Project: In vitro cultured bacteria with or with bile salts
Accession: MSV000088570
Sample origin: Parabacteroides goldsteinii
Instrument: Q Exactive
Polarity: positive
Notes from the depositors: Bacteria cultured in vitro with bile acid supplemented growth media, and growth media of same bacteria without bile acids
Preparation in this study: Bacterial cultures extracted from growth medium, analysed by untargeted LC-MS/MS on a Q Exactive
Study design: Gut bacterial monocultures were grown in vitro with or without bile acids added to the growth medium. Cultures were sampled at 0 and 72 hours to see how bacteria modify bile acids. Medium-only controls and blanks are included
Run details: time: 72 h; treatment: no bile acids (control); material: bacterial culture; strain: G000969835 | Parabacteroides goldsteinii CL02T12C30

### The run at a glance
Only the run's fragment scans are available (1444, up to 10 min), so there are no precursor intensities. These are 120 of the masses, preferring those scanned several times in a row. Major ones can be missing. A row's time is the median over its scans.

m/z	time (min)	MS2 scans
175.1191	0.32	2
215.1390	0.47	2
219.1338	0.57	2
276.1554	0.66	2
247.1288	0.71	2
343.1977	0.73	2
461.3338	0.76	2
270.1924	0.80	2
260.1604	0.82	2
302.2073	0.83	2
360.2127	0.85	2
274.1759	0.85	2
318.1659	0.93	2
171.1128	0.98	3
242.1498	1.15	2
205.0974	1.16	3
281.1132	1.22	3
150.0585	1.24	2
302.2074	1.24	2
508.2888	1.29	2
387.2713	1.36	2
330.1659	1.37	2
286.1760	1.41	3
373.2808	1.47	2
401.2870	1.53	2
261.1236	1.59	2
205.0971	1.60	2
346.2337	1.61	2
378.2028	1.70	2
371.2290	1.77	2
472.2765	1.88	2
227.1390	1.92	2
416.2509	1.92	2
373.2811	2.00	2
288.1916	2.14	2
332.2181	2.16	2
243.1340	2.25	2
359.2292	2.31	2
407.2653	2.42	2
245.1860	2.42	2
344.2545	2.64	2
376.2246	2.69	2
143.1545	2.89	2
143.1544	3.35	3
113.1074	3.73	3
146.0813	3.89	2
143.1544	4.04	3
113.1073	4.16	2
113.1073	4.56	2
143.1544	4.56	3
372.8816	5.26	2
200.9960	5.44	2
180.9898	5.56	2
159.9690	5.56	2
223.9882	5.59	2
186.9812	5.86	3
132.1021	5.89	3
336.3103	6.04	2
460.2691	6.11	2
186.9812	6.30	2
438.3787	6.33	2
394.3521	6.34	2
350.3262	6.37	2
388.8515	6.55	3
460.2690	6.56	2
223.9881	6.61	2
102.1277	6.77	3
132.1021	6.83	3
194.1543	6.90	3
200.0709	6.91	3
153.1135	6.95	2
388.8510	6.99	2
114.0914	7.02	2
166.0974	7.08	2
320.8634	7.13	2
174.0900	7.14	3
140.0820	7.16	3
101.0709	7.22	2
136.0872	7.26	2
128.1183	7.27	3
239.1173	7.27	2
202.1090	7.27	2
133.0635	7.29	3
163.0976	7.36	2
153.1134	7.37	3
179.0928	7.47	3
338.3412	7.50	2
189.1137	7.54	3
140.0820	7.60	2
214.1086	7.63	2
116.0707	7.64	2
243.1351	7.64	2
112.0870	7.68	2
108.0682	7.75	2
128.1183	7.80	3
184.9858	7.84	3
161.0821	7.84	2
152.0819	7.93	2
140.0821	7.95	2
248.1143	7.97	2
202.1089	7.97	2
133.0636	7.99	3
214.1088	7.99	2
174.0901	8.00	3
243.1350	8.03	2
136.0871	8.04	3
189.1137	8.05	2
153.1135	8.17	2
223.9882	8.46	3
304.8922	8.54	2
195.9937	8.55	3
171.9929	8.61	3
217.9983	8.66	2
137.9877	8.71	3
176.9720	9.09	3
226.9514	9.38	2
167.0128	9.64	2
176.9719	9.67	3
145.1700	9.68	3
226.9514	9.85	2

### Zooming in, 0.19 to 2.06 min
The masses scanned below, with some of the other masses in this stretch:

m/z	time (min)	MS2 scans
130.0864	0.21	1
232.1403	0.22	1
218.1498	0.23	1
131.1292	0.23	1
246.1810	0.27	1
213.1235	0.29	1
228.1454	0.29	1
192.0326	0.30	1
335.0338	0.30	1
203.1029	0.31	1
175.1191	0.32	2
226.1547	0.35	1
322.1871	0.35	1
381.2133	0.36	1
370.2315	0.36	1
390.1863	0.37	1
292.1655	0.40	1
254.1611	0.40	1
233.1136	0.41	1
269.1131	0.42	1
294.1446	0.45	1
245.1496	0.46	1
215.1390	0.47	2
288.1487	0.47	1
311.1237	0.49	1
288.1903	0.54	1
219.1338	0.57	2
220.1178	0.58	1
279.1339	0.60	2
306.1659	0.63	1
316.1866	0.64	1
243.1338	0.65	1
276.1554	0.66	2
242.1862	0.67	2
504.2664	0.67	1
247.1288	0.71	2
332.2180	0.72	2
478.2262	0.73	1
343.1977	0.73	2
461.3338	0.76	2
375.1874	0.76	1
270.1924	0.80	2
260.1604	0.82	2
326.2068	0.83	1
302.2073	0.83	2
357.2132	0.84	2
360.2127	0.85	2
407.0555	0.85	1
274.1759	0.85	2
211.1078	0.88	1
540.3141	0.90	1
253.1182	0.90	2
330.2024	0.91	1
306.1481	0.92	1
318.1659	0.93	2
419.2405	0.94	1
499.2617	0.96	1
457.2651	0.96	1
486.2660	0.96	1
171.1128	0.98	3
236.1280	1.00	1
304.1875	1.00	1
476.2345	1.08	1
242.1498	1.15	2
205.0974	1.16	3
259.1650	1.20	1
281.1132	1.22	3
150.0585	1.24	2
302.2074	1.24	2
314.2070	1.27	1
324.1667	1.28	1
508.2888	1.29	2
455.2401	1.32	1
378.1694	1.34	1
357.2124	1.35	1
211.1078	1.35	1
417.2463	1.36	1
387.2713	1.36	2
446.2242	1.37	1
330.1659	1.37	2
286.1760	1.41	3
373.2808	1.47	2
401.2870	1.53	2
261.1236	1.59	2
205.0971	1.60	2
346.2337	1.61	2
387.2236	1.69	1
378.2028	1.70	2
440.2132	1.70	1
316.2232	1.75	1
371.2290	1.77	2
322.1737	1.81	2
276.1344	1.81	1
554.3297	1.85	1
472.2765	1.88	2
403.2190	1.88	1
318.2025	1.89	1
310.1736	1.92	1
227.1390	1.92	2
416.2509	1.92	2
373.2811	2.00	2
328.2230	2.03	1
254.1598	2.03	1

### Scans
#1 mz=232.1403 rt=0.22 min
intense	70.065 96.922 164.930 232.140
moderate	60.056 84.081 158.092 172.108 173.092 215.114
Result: Ion C8H18N5O3+, likely [M+H]+ of C8H17N5O3; structure open.

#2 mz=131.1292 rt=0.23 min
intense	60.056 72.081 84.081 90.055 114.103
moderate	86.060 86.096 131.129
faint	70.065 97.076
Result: Likely Agmatine, N=C(N)NCCCCN (C5H14N4, [M+H]+). Class: Organonitrogen compounds.
Candidates for C5H14N4 [M+H]+, with the chance of each:
- Agmatine, N=C(N)NCCCCN 85%
- not listed 15%
Peaks:
- 70.065 C4H8N+ (CH7N3 lost)
- 72.081 C4H10N+ (*CCCCN)
- 114.103 C5H12N3+ (NH3 lost)
- 131.129 C5H15N4+ (precursor)

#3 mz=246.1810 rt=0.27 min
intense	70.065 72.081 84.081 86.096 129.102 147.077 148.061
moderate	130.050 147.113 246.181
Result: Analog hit: Lysyl-Isoleucine | CCC(C)C(NC(=O)C(N)CCCCN)C(=O)O | [M+H]+ | delta -14.0157 | -CH2. 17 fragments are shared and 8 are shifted. Likely C11H23N3O3, observed as [M+H]+. The link is tentative.
Peaks:
- 70.065 C4H8N+ (C7H16N2O3 lost)
- 72.081 C4H10N+ (C7H14N2O3 lost)
- 84.081 C5H10N+ (C6H14N2O3 lost)
- 86.096 C5H12N+ (C6H12N2O3 lost)
- 129.102 C6H13N2O+ (C5H11NO2 lost)
- 130.050 C5H8NO3+ (C6H16N2 lost)
- 147.077 C5H11N2O3+ (C6H13N lost)
- 147.113 C6H15N2O2+ (C5H9NO lost)
- 246.181 C11H24N3O3+ (precursor)

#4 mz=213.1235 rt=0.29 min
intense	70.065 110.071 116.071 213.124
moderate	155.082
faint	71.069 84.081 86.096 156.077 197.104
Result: Ion C10H17N2O3+, likely [M+H]+ of C10H16N2O3; structure open.
Candidates for C10H16N2O3 [M+H]+, with the chance of each:
- Pro-Pro, O=C(O)C1CCCN1C(=O)C1CCCN1 58%
- not listed 42%
Peaks:
- 70.065 C4H8N+ (C6H9NO3 lost)
- 86.096 C5H12N+ (C5H5NO3 lost)
- 116.071 C5H10NO2+ (C5H7NO lost)
- 155.082 C7H11N2O2+ (C3H6O lost)
- 213.124 C10H17N2O3+ (precursor)

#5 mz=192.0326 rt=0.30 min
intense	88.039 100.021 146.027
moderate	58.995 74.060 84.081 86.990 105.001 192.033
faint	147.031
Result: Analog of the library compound (O=C(O)CC(NCCS)C(=O)O); mass difference -2.0157, -H2. (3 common, 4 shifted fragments) Ion C6H10NO4S+, neutral C6H9NO4S. Most simply two fewer hydrogens (one more ring or double bond), position undetermined. The scaffold is a hypothesis.
Peaks:
- 58.995 C2H3S+ (C4H7NO4 lost)
- 86.990 C3H3OS+ (C3H7NO3 lost)
- 88.039 C3H6NO2+ (C3H4O2S lost)
- 100.021 C4H6NS+ (C2H4O4 lost)
- 105.001 C3H5O2S+ (C3H5NO2 lost)
- 146.027 C5H8NO2S+ (CH2O2 lost)
- 192.033 C6H10NO4S+ (precursor)

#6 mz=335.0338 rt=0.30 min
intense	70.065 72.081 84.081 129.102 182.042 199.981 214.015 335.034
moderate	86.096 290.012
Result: Ion C9H16N2NaO6S2+, likely [M+Na]+ of C9H16N2O6S2; structure open. Class: Carboxylic acids and derivatives. This ion alone may not settle the call.
Peaks:
- 70.065 C4H8N+
- 72.081 C4H10N+
- 84.081 C5H10N+
- 86.096 C5H12N+
- 129.102 C6H13N2O+
- 182.042 C6H9NNaO4+ (C3H7NO2S2 lost)
- 199.981 C5H7NNaO2S2+ (C4H9NO4 lost)
- 214.015 C6H9NNaO4S+ (C3H7NO2S lost)
- 290.012 C8H13NNaO5S2+ (CH3NO lost)
- 335.034 C9H16N2NaO6S2+ (precursor)

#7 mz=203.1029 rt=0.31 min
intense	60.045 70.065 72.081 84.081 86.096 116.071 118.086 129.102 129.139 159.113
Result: Tentatively Ser-Pro, NC(CO)C(=O)N1CCCC1C(=O)O or a related isomer (C8H14N2O4, [M+H]+).
Peaks:
- 60.045 C2H6NO+ (C6H9NO3 lost)
- 70.065 C4H8N+ (C4H7NO4 lost)
- 72.081 C4H10N+ (C4H5NO4 lost)
- 84.081 C5H10N+ (C3H5NO4 lost)
- 86.096 C5H12N+ (C3H3NO4 lost)
- 116.071 C5H10NO2+ (C3H5NO2 lost)
- 118.086 C5H12NO2+ (C3H3NO2 lost)
- 129.102 C6H13N2O+ (C2H2O3 lost)
- 159.113 C7H15N2O2+ (CO2 lost)

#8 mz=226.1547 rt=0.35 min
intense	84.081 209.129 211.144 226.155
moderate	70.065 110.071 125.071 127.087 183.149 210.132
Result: Composition C11H20N3O2+; not identified further.
Candidates for C11H19N3O2 [M+H]+, with the chance of each:
- NCCCCC1NC(=O)C2CCCN2C1=O 17%
- not listed 83%
Peaks:
- 70.065 C4H8N+ (C7H12N2O2 lost)
- 84.081 C5H10N+ (C6H10N2O2 lost)
- 110.071 C5H8N3+ (C6H12O2 lost)
- 125.071 C6H9N2O+ (C5H11NO lost)
- 127.087 C6H11N2O+ (C5H9NO lost)
- 183.149 C10H19N2O+ (HNCO lost)
- 209.129 C11H17N2O2+ (NH3 lost)
- 226.155 C11H20N3O2+ (precursor)

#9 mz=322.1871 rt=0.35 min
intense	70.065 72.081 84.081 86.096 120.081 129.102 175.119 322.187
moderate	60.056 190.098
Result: Tentatively N=C(N)NCCCC(NC(=O)C(N)Cc1ccccc1)C(=O)O or a related isomer (C15H23N5O3, [M+H]+).
Candidates for C15H23N5O3 [M+H]+, with the chance of each:
- N=C(N)NCCCC(NC(=O)C(N)Cc1ccccc1)C(=O)O 12%
- not listed 88%
Peaks:
- 70.065 C4H8N+
- 72.081 C4H10N+
- 84.081 C5H10N+
- 86.096 C5H12N+
- 120.081 C8H10N+
- 129.102 C6H13N2O+ (C9H11N3O2 lost)
- 175.119 C6H15N4O2+ (C9H9NO lost)
- 190.098 C10H12N3O+ (C5H12N2O2 lost)
- 322.187 C15H24N5O3+ (precursor)

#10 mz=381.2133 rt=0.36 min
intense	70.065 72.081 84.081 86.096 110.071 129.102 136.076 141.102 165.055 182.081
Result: Ion C18H29N4O5+, likely [M+H]+ of C18H28N4O5; structure open.
Peaks:
- 70.065 C4H8N+
- 72.081 C4H10N+
- 84.081 C5H10N+
- 86.096 C5H12N+
- 110.071 C5H8N3+
- 129.102 C6H13N2O+
- 136.076 C8H10NO+
- 141.102 C7H13N2O+
- 165.055 C9H9O3+
- 182.081 C9H12NO3+ (C9H17N3O2 lost)

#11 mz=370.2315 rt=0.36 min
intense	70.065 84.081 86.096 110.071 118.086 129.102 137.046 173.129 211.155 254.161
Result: Low-mass fragments fit 173.129 C8H17N2O2+, 137.046 C5H5N4O+, 129.102 C6H13N2O+, 118.086 C5H12NO2+, 110.071 C5H8N3+, 86.096 C5H12N+, 84.081 C5H10N+, 70.065 C4H8N+. Possible markers: 110.071 (histidine immonium), 86.096 (leucine or isoleucine immonium), 84.081 (lysine or pipecolate immonium).

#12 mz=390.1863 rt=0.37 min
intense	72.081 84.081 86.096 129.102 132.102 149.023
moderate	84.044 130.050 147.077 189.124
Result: Ion C16H28N3O8+, likely [M+H]+ of C16H27N3O8; structure open.
Peaks:
- 72.081 C4H10N+
- 84.044 C4H6NO+
- 84.081 C5H10N+
- 86.096 C5H12N+
- 129.102 C6H13N2O+
- 130.050 C5H8NO3+
- 132.102 C6H14NO2+
- 147.077 C5H11N2O3+
- 149.023 C8H5O3+
- 189.124 C8H17N2O3+

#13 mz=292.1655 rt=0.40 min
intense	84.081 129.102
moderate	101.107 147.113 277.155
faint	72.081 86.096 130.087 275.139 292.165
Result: Composition C15H22N3O3+; not identified further.
Peaks:
- 84.081 C5H10N+
- 101.107 C5H13N2+ (C10H9NO3 lost)
- 129.102 C6H13N2O+ (C9H9NO2 lost)
- 130.087 C6H12NO2+ (C9H10N2O lost)
- 147.113 C6H15N2O2+ (C9H7NO lost)
- 275.139 C15H19N2O3+ (NH3 lost)
- 292.165 C15H22N3O3+ (precursor)

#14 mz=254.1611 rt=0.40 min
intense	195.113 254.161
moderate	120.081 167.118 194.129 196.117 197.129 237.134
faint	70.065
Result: Composition C11H20N5O2+; not identified further.
Peaks:
- 120.081 C8H10N+ (C3H10N4O2 lost)
- 167.118 C9H15N2O+ (C2H5N3O lost)
- 194.129 C10H16N3O+ (CH4N2O lost)
- 195.113 C10H15N2O2+ (CH5N3 lost)
- 197.129 C10H17N2O2+ (CH3N3 lost)
- 237.134 C11H17N4O2+ (NH3 lost)
- 254.161 C11H20N5O2+ (precursor)

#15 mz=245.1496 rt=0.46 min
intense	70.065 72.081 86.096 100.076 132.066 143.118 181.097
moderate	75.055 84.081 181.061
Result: Ion C11H21N2O4+, likely [M+H]+ of C11H20N2O4; structure open.
Candidates for C11H20N2O4 [M+H]+, with the chance of each:
- CC(C)CC(N)C(=O)N1CC(O)CC1C(=O)O 7%
- isoleucyl-hydroxyproline, CCC(C)C(N)C(=O)N1CC(O)CC1C(=O)O 3%
- not listed 90%
Peaks:
- 70.065 C4H8N+ (C7H13NO4 lost)
- 72.081 C4H10N+ (C7H11NO4 lost)
- 75.055 C2H7N2O+ (C9H14O3 lost)
- 84.081 C5H10N+ (C6H11NO4 lost)
- 86.096 C5H12N+ (C6H9NO4 lost)
- 100.076 C5H10NO+ (C6H11NO3 lost)
- 132.066 C5H10NO3+ (C6H11NO lost)
- 143.118 C7H15N2O+ (C4H6O3 lost)
- 181.097 C9H13N2O2+

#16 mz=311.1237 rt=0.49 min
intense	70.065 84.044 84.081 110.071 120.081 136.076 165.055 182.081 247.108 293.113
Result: [M+H]+ of C14H18N2O6; probably alpha-Glutamyl-Tyrosine, NC(CCC(=O)O)C(=O)NC(Cc1ccc(O)cc1)C(=O)O or a near isomer.
Peaks:
- 70.065 C4H8N+
- 84.044 C4H6NO+
- 84.081 C5H10N+
- 120.081 C8H10N+ (C6H9NO6 lost)
- 136.076 C8H10NO+ (C6H9NO5 lost)
- 165.055 C9H9O3+ (C5H10N2O3 lost)
- 182.081 C9H12NO3+ (C5H7NO3 lost)
- 247.108 C13H15N2O3+ (CH2O2 + H2O lost)
- 293.113 C14H17N2O5+ (H2O lost)

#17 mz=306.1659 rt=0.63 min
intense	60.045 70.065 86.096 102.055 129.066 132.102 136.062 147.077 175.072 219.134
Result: Ion C12H24N3O6+, likely [M+H]+ of C12H23N3O6; structure open.
Candidates for C12H23N3O6 [M+H]+, with the chance of each:
- Ser-Ser-Leu, CC(C)CC(NC(=O)C(CO)NC(=O)C(N)CO)C(=O)O 49%
- Ser-Ser-Ile, CCC(C)C(NC(=O)C(CO)NC(=O)C(N)CO)C(=O)O 10%
- not listed 41%
Peaks:
- 60.045 C2H6NO+
- 70.065 C4H8N+
- 86.096 C5H12N+
- 102.055 C4H8NO2+
- 129.066 C5H9N2O2+ (C7H15NO4 lost)
- 132.102 C6H14NO2+ (C6H10N2O4 lost)
- 147.077 C5H11N2O3+ (C7H13NO3 lost)
- 175.072 C6H11N2O4+ (C6H13NO2 lost)
- 219.134 C9H19N2O4+ (C3H5NO2 lost)

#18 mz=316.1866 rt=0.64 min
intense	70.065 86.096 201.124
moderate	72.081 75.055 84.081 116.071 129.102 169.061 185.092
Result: Ion C14H26N3O5+, likely [M+H]+ of C14H25N3O5; structure open.
Peaks:
- 70.065 C4H8N+
- 72.081 C4H10N+
- 75.055 C2H7N2O+
- 84.081 C5H10N+
- 86.096 C5H12N+
- 116.071 C5H10NO2+
- 129.102 C6H13N2O+ (C8H13NO4 lost)
- 169.061 C7H9N2O3+ (C7H17NO2 lost)
- 185.092 C8H13N2O3+ (C6H13NO2 lost)
- 201.124 C9H17N2O3+ (C5H9NO2 lost)

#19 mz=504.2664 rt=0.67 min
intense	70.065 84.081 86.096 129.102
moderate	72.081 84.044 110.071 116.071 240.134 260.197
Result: Ion C21H38N5O9+, likely [M+H]+ of C21H37N5O9; structure open.
Peaks:
- 70.065 C4H8N+
- 72.081 C4H10N+
- 84.044 C4H6NO+
- 84.081 C5H10N+
- 86.096 C5H12N+
- 110.071 C5H8N3+
- 116.071 C5H10NO2+
- 129.102 C6H13N2O+
- 240.134 C11H18N3O3+
- 260.197 C12H26N3O3+

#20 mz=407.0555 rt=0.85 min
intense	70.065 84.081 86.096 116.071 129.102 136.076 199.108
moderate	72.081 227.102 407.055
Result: Ion C12H20N2NaO8S2+, likely [M+Na]+ of C12H20N2O8S2; structure open. This ion alone may not settle the call.
Peaks:
- 70.065 C4H8N+
- 72.081 C4H10N+
- 84.081 C5H10N+
- 86.096 C5H12N+
- 116.071 C5H10NO2+
- 129.102 C6H13N2O+
- 136.076 C8H10NO+
- 199.108 C9H15N2O3+
- 227.102 C10H15N2O4+ (C2H5NaO4S2 lost)
- 407.055 C12H20N2NaO8S2+ (precursor)

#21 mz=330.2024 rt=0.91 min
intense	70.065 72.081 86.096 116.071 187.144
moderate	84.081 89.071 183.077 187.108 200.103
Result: Ion C15H28N3O5+, likely [M+H]+ of C15H27N3O5; structure open. Class: Carboxylic acids and derivatives.
Peaks:
- 70.065 C4H8N+
- 72.081 C4H10N+
- 84.081 C5H10N+
- 86.096 C5H12N+
- 89.071 C3H9N2O+
- 116.071 C5H10NO2+
- 183.077 C8H11N2O3+ (C7H17NO2 lost)
- 187.108 C8H15N2O3+ (C7H13NO2 lost)
- 187.144 C9H19N2O2+ (C6H9NO3 lost)
- 200.103 C8H14N3O3+ (C7H14O2 lost)

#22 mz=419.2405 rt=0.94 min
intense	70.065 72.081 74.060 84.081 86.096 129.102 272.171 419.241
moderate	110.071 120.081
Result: Ion C20H31N6O4+, likely [M+H]+ of C20H30N6O4; structure open.
Candidates for C20H30N6O4 [M+H]+, with the chance of each:
- Pro-Arg-Phe, NC(N)=NCCCC(NC(=O)C1CCCN1)C(=O)NC(Cc1ccccc1)C(=O)O 20%
- not listed 80%
Peaks:
- 70.065 C4H8N+
- 72.081 C4H10N+
- 74.060 C3H8NO+
- 84.081 C5H10N+
- 86.096 C5H12N+
- 110.071 C5H8N3+
- 120.081 C8H10N+
- 129.102 C6H13N2O+
- 272.171 C11H22N5O3+ (C9H9NO lost)
- 419.241 C20H31N6O4+ (precursor)

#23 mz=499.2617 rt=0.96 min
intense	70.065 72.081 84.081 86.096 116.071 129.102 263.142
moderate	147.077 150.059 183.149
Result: Low-mass fragments fit 147.077 C5H11N2O3+, 129.102 C6H13N2O+, 116.071 C5H10NO2+, 86.096 C5H12N+, 84.081 C5H10N+, 72.081 C4H10N+, 70.065 C4H8N+. Possible markers: 86.096 (leucine or isoleucine immonium), 84.081 (lysine or pipecolate immonium), 70.065 (proline immonium). Candidate ion formulas, none certain: C19H39N4O11+ 0.18.

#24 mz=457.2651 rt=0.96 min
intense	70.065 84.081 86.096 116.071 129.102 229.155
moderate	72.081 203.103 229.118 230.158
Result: Ion C21H37N4O7+, likely [M+H]+ of C21H36N4O7; structure open.
Peaks:
- 70.065 C4H8N+
- 72.081 C4H10N+
- 84.081 C5H10N+
- 86.096 C5H12N+
- 116.071 C5H10NO2+
- 129.102 C6H13N2O+
- 203.103 C8H15N2O4+
- 229.118 C10H17N2O4+
- 229.155 C11H21N2O3+

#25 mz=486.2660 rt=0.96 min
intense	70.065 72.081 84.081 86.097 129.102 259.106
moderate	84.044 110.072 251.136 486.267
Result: Low-mass fragments fit 129.102 C6H13N2O+, 110.072 C5H8N3+, 86.097 C5H12N+, 84.081 C5H10N+, 84.044 C4H6NO+, 72.081 C4H10N+, 70.065 C4H8N+. Possible markers: 110.072 (histidine immonium), 86.097 (leucine or isoleucine immonium), 84.081 (lysine or pipecolate immonium).

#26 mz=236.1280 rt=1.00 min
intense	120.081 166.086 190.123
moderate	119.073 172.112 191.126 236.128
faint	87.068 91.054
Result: Ion C13H18NO3+, likely [M+H]+ of C13H17NO3; structure open.
Candidates for C13H17NO3 [M+H]+, with the chance of each:
- 2-(2-methylpropanoylamino)-3-phenylpropanoic acid, CC(C)C(=O)NC(Cc1ccccc1)C(=O)O 8%
- CC(=O)C(C)NC(Cc1ccccc1)C(=O)O (in silico) 6%
- Phe-C4:0, CCCC(=O)NC(Cc1ccccc1)C(=O)O 5%
- not listed 81%
Peaks:
- 119.073 C8H9N+•
- 120.081 C8H10N+ (C5H8O3 lost)
- 166.086 C9H12NO2+ (C4H6O lost)
- 172.112 C12H14N+ (CH2O2 + H2O lost)
- 190.123 C12H16NO+ (CH2O2 lost)
- 236.128 C13H18NO3+ (precursor)

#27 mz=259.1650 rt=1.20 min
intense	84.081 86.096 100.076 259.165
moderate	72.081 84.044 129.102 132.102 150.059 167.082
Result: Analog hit: Thr-Ile | CCC(C)C(NC(=O)C(N)C(C)O)C(=O)O | [M+H]+ | delta +26.0157 | +C2H2. 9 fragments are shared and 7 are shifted. So [M+H]+ of C12H22N2O4. The scaffold is a hypothesis.
Peaks:
- 72.081 C4H10N+ (C8H13NO4 lost)
- 84.044 C4H6NO+ (C8H17NO3 lost)
- 84.081 C5H10N+ (C7H13NO4 lost)
- 86.096 C5H12N+ (C7H11NO4 lost)
- 100.076 C5H10NO+ (C7H13NO3 lost)
- 129.102 C6H13N2O+ (C6H10O3 lost)
- 132.102 C6H14NO2+ (C6H9NO2 lost)
- 259.165 C12H23N2O4+ (precursor)

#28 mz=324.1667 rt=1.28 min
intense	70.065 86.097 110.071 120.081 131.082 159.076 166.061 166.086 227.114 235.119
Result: Ion C14H22N5O4+, likely [M+H]+ of C14H21N5O4; structure open.
Candidates for C14H21N5O4 [M+H]+, with the chance of each:
- CC(NC(=O)C(Cc1cnc[nH]1)NC(=O)C1CCCN1)C(=O)O 6%
- CC(NC(=O)C1CCCN1C(=O)C(N)Cc1cnc[nH]1)C(=O)O 5%
- not listed 89%
Peaks:
- 70.065 C4H8N+
- 86.097 C5H12N+
- 110.071 C5H8N3+
- 120.081 C8H10N+
- 131.082 C5H11N2O2+ (C9H11N3O2 lost)
- 159.076 C6H11N2O3+ (C8H11N3O lost)
- 166.061 C7H8N3O2+ (C7H14N2O2 lost)
- 166.086 C9H12NO2+ (C5H10N4O2 lost)
- 227.114 C9H15N4O3+ (C5H7NO lost)
- 235.119 C11H15N4O2+ (C3H7NO2 lost)

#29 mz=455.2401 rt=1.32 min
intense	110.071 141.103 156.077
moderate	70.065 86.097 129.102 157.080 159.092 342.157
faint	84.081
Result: Ion C23H31N6O4+, likely [M+H]+ of C23H30N6O4; structure open. Class: Polypeptides.
Candidates for C23H30N6O4 [M+H]+, with the chance of each:
- CCC(C)C(N)C(=O)NC(Cc1c[nH]c2ccccc12)C(=O)NC(Cc1cnc[nH]1)C(=O)O 49%
- CC(C)CC(N)C(=O)NC(Cc1c[nH]c2ccccc12)C(=O)NC(Cc1cnc[nH]1)C(=O)O 10%
- not listed 41%
Peaks:
- 70.065 C4H8N+
- 84.081 C5H10N+
- 86.097 C5H12N+
- 110.071 C5H8N3+
- 129.102 C6H13N2O+
- 141.103 C7H13N2O+
- 156.077 C6H10N3O2+
- 159.092 C10H11N2+
- 342.157 C17H20N5O3+ (C6H11NO lost)

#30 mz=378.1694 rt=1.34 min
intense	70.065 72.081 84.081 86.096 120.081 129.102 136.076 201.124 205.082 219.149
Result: Ion C15H28N3O6S+, likely [M+H]+ of C15H27N3O6S; structure open.
Candidates for C15H27N3O6S [M+H]+, with the chance of each:
- Val-Glu-Met, CSCCC(NC(=O)C(CCC(=O)O)NC(=O)C(N)C(C)C)C(=O)O 50%
- not listed 50%
Peaks:
- 70.065 C4H8N+
- 72.081 C4H10N+
- 84.081 C5H10N+
- 86.096 C5H12N+
- 120.081 C8H10N+
- 129.102 C6H13N2O+
- 136.076 C8H10NO+
- 201.124 C9H17N2O3+ (C6H11NO3S lost)
- 205.082 C7H13N2O5+ (C8H15NOS lost)
- 219.149 C13H19N2O+

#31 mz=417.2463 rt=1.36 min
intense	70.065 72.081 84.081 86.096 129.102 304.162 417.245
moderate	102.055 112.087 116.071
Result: Best ion formula, uncertain: C17H33N6O6+.
Peaks:
- 70.065 C4H8N+
- 72.081 C4H10N+
- 84.081 C5H10N+
- 86.096 C5H12N+
- 102.055 C4H8NO2+
- 112.087 C5H10N3+
- 116.071 C5H10NO2+
- 129.102 C6H13N2O+
- 304.162 C11H22N5O5+ (C6H11NO lost)
- 417.245 C17H33N6O6+ (precursor)

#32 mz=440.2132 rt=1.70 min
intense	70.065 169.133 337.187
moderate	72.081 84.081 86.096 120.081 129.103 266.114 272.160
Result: Ion C19H30N5O7+, likely [M+H]+ of C19H29N5O7; structure open.
Candidates for C19H29N5O7 [M+H]+, with the chance of each:
- CC(C)C(NC(=O)C1CCCN1C(=O)CNC(=O)C1CCC(=O)N1)C(=O)NCC(=O)O (in silico) 22%
- not listed 78%
Peaks:
- 70.065 C4H8N+
- 72.081 C4H10N+
- 84.081 C5H10N+
- 86.096 C5H12N+
- 120.081 C8H10N+
- 129.103 C6H13N2O+
- 169.133 C9H17N2O+
- 266.114 C12H16N3O4+ (C7H14N2O3 lost)
- 272.160 C12H22N3O4+ (C7H8N2O3 lost)
- 337.187 C16H25N4O4+ (C3H5NO3 lost)

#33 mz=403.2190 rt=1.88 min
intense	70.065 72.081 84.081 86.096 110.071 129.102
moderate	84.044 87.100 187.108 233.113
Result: Ion C17H31N4O7+, likely [M+H]+ of C17H30N4O7; structure open.
Peaks:
- 70.065 C4H8N+
- 72.081 C4H10N+
- 84.044 C4H6NO+
- 84.081 C5H10N+
- 86.096 C5H12N+
- 110.071 C5H8N3+
- 129.102 C6H13N2O+
- 187.108 C8H15N2O3+
- 233.113 C9H17N2O5+ (C8H14N2O2 lost)

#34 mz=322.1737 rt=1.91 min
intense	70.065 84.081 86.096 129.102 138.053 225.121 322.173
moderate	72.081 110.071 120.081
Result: Ion C14H25N3NaO4+, likely [M+Na]+ of C14H25N3O4; structure open.
Candidates for C14H25N3O4 [M+Na]+, with the chance of each:
- Leu-Ala-Pro, CC(C)CC(N)C(=O)NC(C)C(=O)N1CCCC1C(=O)O 16%
- Ile-Ala-Pro, CCC(C)C(N)C(=O)NC(C)C(=O)N1CCCC1C(=O)O 15%
- not listed 69%
Peaks:
- 70.065 C4H8N+
- 72.081 C4H10N+
- 84.081 C5H10N+
- 86.096 C5H12N+
- 110.071 C5H8N3+
- 120.081 C8H10N+
- 129.102 C6H13N2O+ (C8H12NNaO3 lost)
- 138.053 C5H9NNaO2+ (C9H16N2O2 lost)
- 225.121 C9H18N2NaO3+ (C5H7NO lost)
- 322.173 C14H25N3NaO4+ (precursor)

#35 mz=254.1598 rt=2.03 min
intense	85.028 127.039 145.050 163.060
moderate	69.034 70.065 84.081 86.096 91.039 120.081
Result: Ion C10H24NO6+, likely [M+NH4]+ of C10H20O6; structure open.
Candidates for C10H20O6 [M+NH4]+, with the chance of each:
- n-butyl-beta-d-fructopyranoside, CCCCOC1(CO)OCC(O)C(O)C1O 11%
- Butyl-a-glucopyranoside, CCCCOC1OC(CO)C(O)C(O)C1O 7%
- not listed 82%
Peaks:
- 69.034 C4H5O+
- 85.028 C4H5O2+
- 91.039 C3H7O3+ (C7H17NO3 lost)
- 127.039 C6H7O3+

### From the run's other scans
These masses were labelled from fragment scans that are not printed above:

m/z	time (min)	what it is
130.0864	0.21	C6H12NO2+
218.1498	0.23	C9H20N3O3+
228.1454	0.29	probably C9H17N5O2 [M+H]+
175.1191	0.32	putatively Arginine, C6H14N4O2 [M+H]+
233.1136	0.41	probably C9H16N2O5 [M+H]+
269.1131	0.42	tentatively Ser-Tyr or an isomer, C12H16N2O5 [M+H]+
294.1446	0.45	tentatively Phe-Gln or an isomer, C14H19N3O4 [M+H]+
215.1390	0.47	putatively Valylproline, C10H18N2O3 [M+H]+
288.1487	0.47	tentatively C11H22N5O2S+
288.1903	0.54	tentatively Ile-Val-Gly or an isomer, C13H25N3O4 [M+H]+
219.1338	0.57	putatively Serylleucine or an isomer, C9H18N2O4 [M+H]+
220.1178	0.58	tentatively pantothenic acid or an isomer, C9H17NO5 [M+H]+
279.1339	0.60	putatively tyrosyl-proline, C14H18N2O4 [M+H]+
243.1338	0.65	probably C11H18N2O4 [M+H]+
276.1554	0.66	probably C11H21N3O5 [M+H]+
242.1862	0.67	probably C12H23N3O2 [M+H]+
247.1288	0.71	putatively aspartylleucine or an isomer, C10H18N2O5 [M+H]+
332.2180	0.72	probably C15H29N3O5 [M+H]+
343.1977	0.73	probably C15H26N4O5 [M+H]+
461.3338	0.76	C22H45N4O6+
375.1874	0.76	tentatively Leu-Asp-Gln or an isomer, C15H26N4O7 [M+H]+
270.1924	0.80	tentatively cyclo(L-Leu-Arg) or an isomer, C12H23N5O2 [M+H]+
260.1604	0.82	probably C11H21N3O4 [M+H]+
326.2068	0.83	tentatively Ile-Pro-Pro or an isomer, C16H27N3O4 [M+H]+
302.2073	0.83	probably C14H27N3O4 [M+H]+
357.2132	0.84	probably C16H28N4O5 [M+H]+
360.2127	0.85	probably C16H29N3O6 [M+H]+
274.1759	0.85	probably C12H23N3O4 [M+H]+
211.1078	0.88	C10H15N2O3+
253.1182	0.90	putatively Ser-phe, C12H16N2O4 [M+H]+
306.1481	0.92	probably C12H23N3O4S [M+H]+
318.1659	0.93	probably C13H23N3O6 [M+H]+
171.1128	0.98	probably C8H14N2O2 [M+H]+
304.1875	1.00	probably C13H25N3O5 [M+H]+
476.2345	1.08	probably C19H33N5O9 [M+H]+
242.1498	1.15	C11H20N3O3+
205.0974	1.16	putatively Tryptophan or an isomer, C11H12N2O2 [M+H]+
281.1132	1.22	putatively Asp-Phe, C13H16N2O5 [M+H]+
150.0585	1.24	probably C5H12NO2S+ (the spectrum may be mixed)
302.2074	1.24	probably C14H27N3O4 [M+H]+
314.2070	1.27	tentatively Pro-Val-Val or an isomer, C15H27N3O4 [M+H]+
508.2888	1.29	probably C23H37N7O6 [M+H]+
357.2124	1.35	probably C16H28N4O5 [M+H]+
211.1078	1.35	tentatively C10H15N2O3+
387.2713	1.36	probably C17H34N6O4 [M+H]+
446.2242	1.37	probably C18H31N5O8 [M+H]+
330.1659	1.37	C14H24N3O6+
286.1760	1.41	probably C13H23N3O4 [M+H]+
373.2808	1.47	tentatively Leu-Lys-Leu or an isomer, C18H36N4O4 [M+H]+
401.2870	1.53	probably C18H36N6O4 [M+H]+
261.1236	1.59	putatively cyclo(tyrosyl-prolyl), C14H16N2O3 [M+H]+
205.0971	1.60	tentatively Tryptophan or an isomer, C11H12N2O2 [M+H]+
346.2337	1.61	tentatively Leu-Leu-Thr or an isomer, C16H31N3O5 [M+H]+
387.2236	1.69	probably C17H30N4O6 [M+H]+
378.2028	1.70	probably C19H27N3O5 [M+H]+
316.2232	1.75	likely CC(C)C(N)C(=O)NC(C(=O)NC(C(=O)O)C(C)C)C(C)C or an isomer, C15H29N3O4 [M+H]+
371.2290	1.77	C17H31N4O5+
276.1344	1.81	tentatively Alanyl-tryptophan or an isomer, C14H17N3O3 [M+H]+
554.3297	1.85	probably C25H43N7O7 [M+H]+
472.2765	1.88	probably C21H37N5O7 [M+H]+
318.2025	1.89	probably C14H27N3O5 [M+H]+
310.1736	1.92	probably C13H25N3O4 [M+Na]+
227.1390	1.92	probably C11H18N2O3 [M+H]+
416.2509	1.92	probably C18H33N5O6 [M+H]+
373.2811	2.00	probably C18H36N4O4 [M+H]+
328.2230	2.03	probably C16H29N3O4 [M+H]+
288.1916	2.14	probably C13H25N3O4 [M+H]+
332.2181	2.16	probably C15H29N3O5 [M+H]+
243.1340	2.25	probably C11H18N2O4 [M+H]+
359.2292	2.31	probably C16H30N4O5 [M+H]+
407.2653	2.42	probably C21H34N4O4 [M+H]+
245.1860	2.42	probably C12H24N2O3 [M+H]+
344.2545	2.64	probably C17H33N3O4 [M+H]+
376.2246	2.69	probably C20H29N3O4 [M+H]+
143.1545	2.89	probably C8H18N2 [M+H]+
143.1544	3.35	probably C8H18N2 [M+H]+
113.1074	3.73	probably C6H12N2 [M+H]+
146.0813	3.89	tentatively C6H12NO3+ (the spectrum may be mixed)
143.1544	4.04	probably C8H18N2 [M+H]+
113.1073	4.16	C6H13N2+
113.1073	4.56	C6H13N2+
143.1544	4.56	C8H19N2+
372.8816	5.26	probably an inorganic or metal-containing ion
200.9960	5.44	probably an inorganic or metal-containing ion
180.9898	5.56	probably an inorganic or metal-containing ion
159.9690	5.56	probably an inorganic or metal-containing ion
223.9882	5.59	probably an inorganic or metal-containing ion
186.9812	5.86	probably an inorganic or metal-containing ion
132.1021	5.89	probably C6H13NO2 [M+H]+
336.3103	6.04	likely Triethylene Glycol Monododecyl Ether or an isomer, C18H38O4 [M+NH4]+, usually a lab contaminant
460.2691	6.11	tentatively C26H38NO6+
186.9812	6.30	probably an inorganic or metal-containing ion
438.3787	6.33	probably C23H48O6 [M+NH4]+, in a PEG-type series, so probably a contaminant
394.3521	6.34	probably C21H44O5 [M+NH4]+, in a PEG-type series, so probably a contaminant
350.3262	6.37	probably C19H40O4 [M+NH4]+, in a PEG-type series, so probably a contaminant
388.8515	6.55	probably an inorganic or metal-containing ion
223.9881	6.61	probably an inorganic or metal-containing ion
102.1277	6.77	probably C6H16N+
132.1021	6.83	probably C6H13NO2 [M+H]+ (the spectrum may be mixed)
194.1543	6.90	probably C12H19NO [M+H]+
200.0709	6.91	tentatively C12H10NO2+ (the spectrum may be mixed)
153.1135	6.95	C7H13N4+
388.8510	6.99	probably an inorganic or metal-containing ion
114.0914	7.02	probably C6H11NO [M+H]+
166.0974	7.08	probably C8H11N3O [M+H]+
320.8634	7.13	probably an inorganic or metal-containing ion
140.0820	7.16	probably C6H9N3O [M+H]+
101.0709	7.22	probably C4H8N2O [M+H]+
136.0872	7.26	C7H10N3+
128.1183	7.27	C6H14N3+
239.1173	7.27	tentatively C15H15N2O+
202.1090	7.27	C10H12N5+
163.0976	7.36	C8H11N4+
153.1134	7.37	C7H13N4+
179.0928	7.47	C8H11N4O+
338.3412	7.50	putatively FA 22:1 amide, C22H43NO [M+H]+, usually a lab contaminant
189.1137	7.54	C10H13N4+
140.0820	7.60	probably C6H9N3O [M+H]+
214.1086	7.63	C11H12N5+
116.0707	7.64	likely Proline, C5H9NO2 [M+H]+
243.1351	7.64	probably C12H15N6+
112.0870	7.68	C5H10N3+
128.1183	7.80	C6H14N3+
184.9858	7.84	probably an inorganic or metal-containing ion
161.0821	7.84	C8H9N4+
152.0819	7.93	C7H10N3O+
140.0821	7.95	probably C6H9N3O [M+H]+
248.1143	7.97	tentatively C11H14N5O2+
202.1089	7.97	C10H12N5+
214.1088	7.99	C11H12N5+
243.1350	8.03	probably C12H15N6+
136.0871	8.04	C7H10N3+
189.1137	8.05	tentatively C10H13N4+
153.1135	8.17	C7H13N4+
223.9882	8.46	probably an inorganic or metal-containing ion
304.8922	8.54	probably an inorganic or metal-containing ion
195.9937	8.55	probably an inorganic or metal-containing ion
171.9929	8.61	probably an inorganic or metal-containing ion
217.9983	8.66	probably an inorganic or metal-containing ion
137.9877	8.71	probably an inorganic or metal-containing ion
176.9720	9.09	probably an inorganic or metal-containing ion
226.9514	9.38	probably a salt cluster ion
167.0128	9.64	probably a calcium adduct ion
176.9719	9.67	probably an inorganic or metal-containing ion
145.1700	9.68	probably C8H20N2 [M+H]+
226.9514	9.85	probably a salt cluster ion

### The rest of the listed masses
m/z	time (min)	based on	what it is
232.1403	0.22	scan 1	probably C8H17N5O3 [M+H]+
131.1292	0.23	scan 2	likely Agmatine, C5H14N4 [M+H]+
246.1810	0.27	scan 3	probably C11H23N3O3 [M+H]+
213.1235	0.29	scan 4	probably C10H16N2O3 [M+H]+
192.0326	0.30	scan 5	C6H10NO4S+
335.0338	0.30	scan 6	probably C9H16N2O6S2 [M+Na]+
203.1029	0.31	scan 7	tentatively Ser-Pro or an isomer, C8H14N2O4 [M+H]+
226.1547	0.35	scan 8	C11H20N3O2+
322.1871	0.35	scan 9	tentatively N=C(N)NCCCC(NC(=O)C(N)Cc1ccccc1)C(=O)O or an isomer, C15H23N5O3 [M+H]+
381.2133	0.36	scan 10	probably C18H28N4O5 [M+H]+
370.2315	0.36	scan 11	unassigned
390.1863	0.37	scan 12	probably C16H27N3O8 [M+H]+
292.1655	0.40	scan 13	C15H22N3O3+
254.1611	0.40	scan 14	C11H20N5O2+
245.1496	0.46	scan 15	probably C11H20N2O4 [M+H]+
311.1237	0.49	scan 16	likely alpha-Glutamyl-Tyrosine or an isomer, C14H18N2O6 [M+H]+
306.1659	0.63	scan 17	probably C12H23N3O6 [M+H]+
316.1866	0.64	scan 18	probably C14H25N3O5 [M+H]+
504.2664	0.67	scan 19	probably C21H37N5O9 [M+H]+
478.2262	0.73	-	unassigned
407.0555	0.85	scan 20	probably C12H20N2O8S2 [M+Na]+
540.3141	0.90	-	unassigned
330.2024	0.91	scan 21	probably C15H27N3O5 [M+H]+
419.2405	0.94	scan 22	probably C20H30N6O4 [M+H]+
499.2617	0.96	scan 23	unassigned
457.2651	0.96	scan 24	probably C21H36N4O7 [M+H]+
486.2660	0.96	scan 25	unassigned
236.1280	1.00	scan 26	probably C13H17NO3 [M+H]+
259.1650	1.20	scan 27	probably C12H22N2O4 [M+H]+
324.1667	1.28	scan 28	probably C14H21N5O4 [M+H]+
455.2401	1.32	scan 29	probably C23H30N6O4 [M+H]+
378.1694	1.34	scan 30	probably C15H27N3O6S [M+H]+
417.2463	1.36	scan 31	tentatively C17H33N6O6+
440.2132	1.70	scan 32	probably C19H29N5O7 [M+H]+
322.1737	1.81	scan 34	probably C14H25N3O4 [M+Na]+
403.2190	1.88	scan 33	probably C17H30N4O7 [M+H]+
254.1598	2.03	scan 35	probably C10H20O6 [M+NH4]+
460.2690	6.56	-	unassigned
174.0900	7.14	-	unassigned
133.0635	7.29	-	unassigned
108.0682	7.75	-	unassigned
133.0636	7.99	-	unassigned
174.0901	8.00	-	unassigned